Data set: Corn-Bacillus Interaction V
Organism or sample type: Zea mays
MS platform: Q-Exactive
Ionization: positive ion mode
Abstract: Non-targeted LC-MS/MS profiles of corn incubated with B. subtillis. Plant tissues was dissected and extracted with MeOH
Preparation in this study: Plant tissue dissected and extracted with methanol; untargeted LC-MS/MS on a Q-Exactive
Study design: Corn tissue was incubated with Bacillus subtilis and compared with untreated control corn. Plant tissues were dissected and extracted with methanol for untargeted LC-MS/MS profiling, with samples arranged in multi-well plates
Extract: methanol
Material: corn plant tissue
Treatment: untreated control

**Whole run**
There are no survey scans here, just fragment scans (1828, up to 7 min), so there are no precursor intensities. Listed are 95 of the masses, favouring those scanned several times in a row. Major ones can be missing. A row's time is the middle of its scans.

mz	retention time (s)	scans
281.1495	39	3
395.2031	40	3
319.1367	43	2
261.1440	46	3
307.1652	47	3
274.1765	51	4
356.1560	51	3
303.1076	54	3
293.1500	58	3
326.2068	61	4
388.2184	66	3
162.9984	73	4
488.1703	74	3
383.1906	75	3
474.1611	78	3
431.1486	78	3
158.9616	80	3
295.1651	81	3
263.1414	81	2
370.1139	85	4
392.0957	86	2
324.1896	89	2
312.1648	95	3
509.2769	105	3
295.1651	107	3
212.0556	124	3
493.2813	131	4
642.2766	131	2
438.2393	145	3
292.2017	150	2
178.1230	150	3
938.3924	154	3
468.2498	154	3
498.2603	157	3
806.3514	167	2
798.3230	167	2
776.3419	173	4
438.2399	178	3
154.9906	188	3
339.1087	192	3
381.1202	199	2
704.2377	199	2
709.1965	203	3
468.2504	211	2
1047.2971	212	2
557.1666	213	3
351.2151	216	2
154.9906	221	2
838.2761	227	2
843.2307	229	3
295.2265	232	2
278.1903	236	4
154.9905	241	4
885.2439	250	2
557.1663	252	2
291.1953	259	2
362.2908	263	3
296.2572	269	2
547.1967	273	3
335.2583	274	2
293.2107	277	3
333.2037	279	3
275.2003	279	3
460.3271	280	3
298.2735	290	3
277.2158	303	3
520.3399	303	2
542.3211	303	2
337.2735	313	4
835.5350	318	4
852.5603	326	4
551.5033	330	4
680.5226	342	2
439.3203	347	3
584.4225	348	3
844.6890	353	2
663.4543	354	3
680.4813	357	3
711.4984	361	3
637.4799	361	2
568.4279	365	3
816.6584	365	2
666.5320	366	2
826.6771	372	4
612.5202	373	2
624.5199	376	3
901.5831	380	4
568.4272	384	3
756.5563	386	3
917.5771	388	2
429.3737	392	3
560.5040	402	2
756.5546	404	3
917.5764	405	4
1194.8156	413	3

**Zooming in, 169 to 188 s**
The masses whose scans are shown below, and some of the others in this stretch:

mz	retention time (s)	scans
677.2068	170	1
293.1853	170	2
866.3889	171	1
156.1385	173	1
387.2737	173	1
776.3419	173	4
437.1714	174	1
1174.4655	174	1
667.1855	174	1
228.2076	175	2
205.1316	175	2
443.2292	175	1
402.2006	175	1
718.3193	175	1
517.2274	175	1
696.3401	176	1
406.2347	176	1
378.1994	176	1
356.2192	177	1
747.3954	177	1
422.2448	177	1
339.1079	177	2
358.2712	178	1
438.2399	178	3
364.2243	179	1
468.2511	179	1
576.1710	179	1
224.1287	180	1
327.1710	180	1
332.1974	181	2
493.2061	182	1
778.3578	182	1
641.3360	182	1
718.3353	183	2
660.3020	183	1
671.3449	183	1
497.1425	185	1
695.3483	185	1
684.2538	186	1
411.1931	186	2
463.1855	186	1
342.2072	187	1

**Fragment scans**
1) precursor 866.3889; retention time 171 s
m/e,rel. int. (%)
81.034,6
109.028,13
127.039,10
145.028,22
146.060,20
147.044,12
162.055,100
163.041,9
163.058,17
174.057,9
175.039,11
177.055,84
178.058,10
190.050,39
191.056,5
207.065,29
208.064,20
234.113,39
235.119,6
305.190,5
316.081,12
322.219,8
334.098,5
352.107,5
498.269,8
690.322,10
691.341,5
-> By mass alone: 127.039 C6H7O3+, 81.034 C5H5O+.

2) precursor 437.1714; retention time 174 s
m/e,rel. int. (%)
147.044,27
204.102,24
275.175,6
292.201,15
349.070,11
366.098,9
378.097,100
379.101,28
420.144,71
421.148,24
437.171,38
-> Precursor loses NH3 to 420.144, C3H9N to 378.097. Tentative formulas, best first: C22H27ClN4NaO2+ 0.16; C19H30N2NaO6S+ 0.14.

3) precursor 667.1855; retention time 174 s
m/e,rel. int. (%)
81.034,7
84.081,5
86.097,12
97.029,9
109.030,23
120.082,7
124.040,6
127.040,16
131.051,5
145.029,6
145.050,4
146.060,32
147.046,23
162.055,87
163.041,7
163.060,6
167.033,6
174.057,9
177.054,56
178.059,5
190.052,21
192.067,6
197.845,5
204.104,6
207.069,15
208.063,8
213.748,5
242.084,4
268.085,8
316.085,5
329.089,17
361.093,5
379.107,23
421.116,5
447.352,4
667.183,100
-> By mass alone: 124.040 C6H6NO2+, 120.082 C8H10N+, 97.029 C5H5O2+, 86.097 C5H12N+, 84.081 C5H10N+, 81.034 C5H5O+.

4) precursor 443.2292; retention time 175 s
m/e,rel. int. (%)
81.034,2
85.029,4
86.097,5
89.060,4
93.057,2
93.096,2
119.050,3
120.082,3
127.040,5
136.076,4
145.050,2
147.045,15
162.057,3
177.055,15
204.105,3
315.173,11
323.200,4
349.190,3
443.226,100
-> Tentative composition C21H32N4NaO5+. Another ion of the same compound would help confirm this.
Fragment ions:
  81.034 = C5H5O+
  85.029 = C4H5O2+
  86.097 = C5H12N+
  93.057 = C6H7N+•
  119.050 = C8H7O+
  120.082 = C8H10N+
  127.040 = C7H6NNa+•
  136.076 = C8H10NO+
  147.045 = C9H7O2+
  177.055 = C10H9O3+
  323.200 = C20H25N3O+•
  349.190 = C20H26N2NaO2+ loss of CH6N2O3
  443.226 = C21H32N4NaO5+ precursor

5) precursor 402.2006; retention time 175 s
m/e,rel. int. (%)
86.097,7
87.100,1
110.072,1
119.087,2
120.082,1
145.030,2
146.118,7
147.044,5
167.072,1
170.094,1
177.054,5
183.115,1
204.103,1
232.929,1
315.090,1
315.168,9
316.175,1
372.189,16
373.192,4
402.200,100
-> C19H29N3NaO5+; most likely C19H29N3O5 as [M+Na]+. No structure assigned. Another ion of the same compound would help confirm this.
Fragment ions:
  86.097 = C5H12N+
  110.072 = C5H8N3+
  146.118 = C7H16NO2+
  147.044 = C9H7O2+
  170.094 = C10H13NNa+
  177.054 = C10H9O3+
  315.168 = C16H24N2NaO3+ loss of C3H5NO2
  372.189 = C18H27N3NaO4+ loss of CH2O
  402.200 = C19H29N3NaO5+ precursor

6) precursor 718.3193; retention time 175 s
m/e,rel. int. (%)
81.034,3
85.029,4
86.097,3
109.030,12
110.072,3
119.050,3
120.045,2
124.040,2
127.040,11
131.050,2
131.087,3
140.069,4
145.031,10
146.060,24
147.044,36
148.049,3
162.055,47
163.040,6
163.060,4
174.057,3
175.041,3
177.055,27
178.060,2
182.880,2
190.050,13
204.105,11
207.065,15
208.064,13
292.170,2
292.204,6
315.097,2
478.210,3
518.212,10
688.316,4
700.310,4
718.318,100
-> By mass alone: 86.097 C5H12N+, 85.029 C4H5O2+, 81.034 C5H5O+.

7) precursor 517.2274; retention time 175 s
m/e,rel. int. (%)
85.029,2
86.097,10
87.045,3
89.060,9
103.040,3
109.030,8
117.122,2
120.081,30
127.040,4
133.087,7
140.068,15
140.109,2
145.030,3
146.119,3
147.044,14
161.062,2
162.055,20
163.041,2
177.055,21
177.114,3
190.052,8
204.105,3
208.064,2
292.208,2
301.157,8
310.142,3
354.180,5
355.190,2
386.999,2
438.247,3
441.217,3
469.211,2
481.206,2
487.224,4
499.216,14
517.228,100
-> Precursor loses H2O to 499.216. By mass alone: 127.040 C6H7O3+, 120.081 C8H10N+, 103.040 C4H7O3+, 89.060 C4H9O2+, 87.045 C4H7O2+, 86.097 C5H12N+, 85.029 C4H5O2+. Possible markers: 120.081 (phenylalanine immonium), 89.060 (polyethylene glycol unit), 86.097 (leucine or isoleucine immonium).

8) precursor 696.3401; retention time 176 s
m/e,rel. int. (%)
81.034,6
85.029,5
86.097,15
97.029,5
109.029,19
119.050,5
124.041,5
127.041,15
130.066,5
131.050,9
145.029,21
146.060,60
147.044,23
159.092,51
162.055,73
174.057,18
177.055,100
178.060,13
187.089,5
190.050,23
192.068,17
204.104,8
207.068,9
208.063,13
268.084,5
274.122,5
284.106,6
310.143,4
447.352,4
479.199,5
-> By mass alone: 159.092 C10H11N2+, 109.029 C6H5O2+, 86.097 C5H12N+, 85.029 C4H5O2+, 81.034 C5H5O+. Possible markers: 159.092 (tryptophan immonium).

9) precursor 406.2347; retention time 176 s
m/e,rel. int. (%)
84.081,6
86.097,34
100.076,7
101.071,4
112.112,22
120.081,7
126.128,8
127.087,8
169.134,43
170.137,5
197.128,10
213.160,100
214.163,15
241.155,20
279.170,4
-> C21H32N3O5+; most likely C21H31N3O5 as [M+H]+. No structure assigned.
Fragment ions:
  84.081 = C5H10N+
  86.097 = C5H12N+
  100.076 = C5H10NO+
  101.071 = C4H9N2O+
  112.112 = C7H14N+
  120.081 = C8H10N+
  126.128 = C8H16N+
  127.087 = C6H11N2O+
  169.134 = C9H17N2O+
  197.128 = C10H17N2O2+
  213.160 = C11H21N2O2+ loss of C10H11NO3
  241.155 = C12H21N2O3+ loss of C9H11NO2
  279.170 = C15H23N2O3+ loss of C6H9NO2

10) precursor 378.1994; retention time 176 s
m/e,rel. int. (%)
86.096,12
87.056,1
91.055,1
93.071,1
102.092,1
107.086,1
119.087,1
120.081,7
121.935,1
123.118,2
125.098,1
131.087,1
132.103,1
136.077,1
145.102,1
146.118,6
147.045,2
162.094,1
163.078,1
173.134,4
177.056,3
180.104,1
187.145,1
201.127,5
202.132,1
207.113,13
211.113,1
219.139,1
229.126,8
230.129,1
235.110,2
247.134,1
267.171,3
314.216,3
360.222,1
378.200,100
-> By mass alone: 146.118 C7H16NO2+, 123.118 C9H15+, 120.081 C8H10N+, 107.086 C8H11+, 102.092 C5H12NO+, 93.071 C7H9+, 91.055 C7H7+, 87.056 C3H7N2O+, 86.096 C5H12N+. Possible markers: 120.081 (phenylalanine immonium), 86.096 (leucine or isoleucine immonium).

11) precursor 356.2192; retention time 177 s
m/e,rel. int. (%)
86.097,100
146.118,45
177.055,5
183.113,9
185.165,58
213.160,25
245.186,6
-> Tentative composition C17H30N3O5+.
Ranked candidates for C17H29N3O5 [M+H]+:
  CCC(C)C(NC(=O)C(NC(=O)C1CCC(=O)N1)C(C)C)C(=O)OC (in silico) (6%)
  COC(=O)C(CC(C)C)NC(=O)C(NC(=O)C1CCC(=O)N1)C(C)C (in silico) (4%)
  not listed (90%)
Fragment ions:
  86.097 = C5H12N+
  146.118 = C7H16NO2+
  177.055 = C10H9O3+
  183.113 = C9H15N2O2+ loss of C8H15NO3
  185.165 = C10H21N2O+ loss of C7H9NO4
  213.160 = C11H21N2O2+ loss of C6H9NO3
  245.186 = C12H25N2O3+ loss of C5H5NO2

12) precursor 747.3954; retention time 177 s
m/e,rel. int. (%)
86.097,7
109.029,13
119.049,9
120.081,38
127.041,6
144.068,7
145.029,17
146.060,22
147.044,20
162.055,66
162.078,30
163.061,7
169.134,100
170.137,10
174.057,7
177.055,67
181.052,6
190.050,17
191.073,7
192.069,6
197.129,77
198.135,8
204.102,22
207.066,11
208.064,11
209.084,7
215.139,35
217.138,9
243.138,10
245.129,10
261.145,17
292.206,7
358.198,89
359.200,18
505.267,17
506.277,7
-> By mass alone: 120.081 C8H10N+, 109.029 C6H5O2+. Possible markers: 120.081 (phenylalanine immonium).

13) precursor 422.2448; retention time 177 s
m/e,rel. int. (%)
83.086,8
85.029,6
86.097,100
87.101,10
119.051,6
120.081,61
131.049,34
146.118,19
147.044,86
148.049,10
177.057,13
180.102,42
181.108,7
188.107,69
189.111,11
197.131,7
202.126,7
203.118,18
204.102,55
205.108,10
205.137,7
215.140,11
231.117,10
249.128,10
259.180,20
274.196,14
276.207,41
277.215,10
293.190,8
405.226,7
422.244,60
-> Tentative composition C25H32N3O3+.
Fragment ions:
  83.086 = C6H11+
  85.029 = C4H5O2+
  86.097 = C5H12N+
  120.081 = C8H10N+
  131.049 = C9H7O+
  146.118 = C7H16NO2+
  147.044 = C9H7O2+
  177.057 = C13H7N+•
  180.102 = C10H14NO2+
  188.107 = C12H14NO+
  203.118 = C12H15N2O+
  204.102 = C12H14NO2+
  215.140 = C10H19N2O3+
  231.117 = C18H15+ loss of C7H17N3O3
  249.128 = C18H17O+ loss of C7H15N3O2
  259.180 = C16H23N2O+ loss of C9H9NO2
  276.207 = C16H26N3O+ loss of C9H6O2
  277.215 = C16H27N3O+•
  293.190 = C21H25O+ loss of C4H7N3O2
  422.244 = C25H32N3O3+ precursor

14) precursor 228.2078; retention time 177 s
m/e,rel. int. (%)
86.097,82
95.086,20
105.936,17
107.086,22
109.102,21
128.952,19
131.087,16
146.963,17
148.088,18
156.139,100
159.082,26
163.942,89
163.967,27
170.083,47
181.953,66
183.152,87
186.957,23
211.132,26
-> Tentative composition C12H26N3O+. This scan alone may not settle the call.

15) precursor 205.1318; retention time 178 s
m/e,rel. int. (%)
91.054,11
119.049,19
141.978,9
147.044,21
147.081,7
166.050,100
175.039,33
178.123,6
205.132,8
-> Tentative composition C10H18N2NaO+. This scan alone may not settle the call. Some main peaks are unassigned, so the spectrum may be mixed.

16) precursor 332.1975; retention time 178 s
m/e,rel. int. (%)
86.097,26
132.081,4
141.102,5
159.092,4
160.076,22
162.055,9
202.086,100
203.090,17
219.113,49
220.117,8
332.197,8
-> [M+H]+ of C18H25N3O3; a weak lead is COC(=O)C(Cc1c[nH]c2ccccc12)NC(=O)C(N)CC(C)C or something close to it. Likely class: Carboxylic acids and derivatives.
Fragment ions:
  86.097 = C5H12N+
  132.081 = C9H10N+
  141.102 = C7H13N2O+ loss of C11H13NO2
  159.092 = C10H11N2+ loss of C8H15NO3
  160.076 = C10H10NO+ loss of C8H16N2O2
  162.055 = C9H8NO2+ loss of C9H18N2O
  202.086 = C12H12NO2+ loss of C6H14N2O
  219.113 = C12H15N2O2+ loss of C6H11NO
  332.197 = C18H26N3O3+ precursor

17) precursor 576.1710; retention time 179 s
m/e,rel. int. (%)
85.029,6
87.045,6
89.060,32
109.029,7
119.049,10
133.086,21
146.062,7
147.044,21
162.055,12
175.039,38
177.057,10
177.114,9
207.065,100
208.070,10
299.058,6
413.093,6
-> C27H30NO13+; most likely C27H29NO13 as [M+H]+. No structure assigned.
Fragment ions:
  85.029 = C4H5O2+
  87.045 = C4H7O2+
  89.060 = C4H9O2+
  109.029 = C6H5O2+
  119.049 = C8H7O+
  133.086 = C6H13O3+
  147.044 = C9H7O2+
  162.055 = C9H8NO2+
  175.039 = C10H7O3+
  207.065 = C11H11O4+

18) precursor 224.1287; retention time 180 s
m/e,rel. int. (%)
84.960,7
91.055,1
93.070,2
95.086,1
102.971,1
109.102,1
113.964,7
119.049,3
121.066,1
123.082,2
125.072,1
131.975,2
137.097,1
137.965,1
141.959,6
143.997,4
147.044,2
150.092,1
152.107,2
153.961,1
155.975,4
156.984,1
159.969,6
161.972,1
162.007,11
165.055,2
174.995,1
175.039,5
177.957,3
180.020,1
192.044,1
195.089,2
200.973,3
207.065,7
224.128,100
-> Tentative composition C12H18NO3+. This spectrum alone may not be enough to confirm it.

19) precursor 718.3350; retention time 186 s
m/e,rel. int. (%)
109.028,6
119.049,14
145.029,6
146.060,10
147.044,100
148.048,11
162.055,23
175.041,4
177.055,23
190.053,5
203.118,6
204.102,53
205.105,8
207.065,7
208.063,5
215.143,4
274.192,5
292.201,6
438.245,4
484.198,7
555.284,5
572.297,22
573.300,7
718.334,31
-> Tentative formulas, best first: C40H52N3O5S2+ 0.33.

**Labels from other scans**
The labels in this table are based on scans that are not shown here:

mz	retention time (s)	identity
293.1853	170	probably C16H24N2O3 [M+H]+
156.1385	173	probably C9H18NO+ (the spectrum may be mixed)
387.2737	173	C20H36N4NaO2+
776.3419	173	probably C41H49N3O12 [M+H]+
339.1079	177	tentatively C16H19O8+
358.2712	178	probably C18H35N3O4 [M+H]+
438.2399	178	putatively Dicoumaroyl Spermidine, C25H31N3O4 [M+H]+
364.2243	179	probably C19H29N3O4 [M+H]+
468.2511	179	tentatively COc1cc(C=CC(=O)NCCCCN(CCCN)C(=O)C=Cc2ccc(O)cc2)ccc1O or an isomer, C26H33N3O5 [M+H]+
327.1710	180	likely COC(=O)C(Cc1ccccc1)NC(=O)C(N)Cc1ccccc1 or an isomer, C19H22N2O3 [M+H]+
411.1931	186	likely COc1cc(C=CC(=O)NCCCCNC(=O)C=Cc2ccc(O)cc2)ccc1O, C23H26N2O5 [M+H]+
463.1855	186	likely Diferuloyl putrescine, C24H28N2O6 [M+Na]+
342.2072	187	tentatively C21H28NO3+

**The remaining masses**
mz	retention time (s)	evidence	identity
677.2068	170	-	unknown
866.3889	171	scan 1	unknown
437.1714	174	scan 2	unknown
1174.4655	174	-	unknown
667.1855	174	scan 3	unknown
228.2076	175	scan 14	tentatively C12H26N3O+
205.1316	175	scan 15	tentatively C10H18N2NaO+ (the spectrum may be mixed)
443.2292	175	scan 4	tentatively C21H32N4NaO5+
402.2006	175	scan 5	probably C19H29N3O5 [M+Na]+
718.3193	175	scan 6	unknown
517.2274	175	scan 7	unknown
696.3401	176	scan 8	unknown
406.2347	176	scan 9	probably C21H31N3O5 [M+H]+
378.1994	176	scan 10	unknown
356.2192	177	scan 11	tentatively C17H30N3O5+
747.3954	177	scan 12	unknown
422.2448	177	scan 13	tentatively C25H32N3O3+
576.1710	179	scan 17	probably C27H29NO13 [M+H]+
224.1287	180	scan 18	tentatively C12H18NO3+
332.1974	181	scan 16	tentatively COC(=O)C(Cc1c[nH]c2ccccc12)NC(=O)C(N)CC(C)C or an isomer, C18H25N3O3 [M+H]+
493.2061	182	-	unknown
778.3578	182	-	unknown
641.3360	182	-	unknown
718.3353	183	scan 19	unknown
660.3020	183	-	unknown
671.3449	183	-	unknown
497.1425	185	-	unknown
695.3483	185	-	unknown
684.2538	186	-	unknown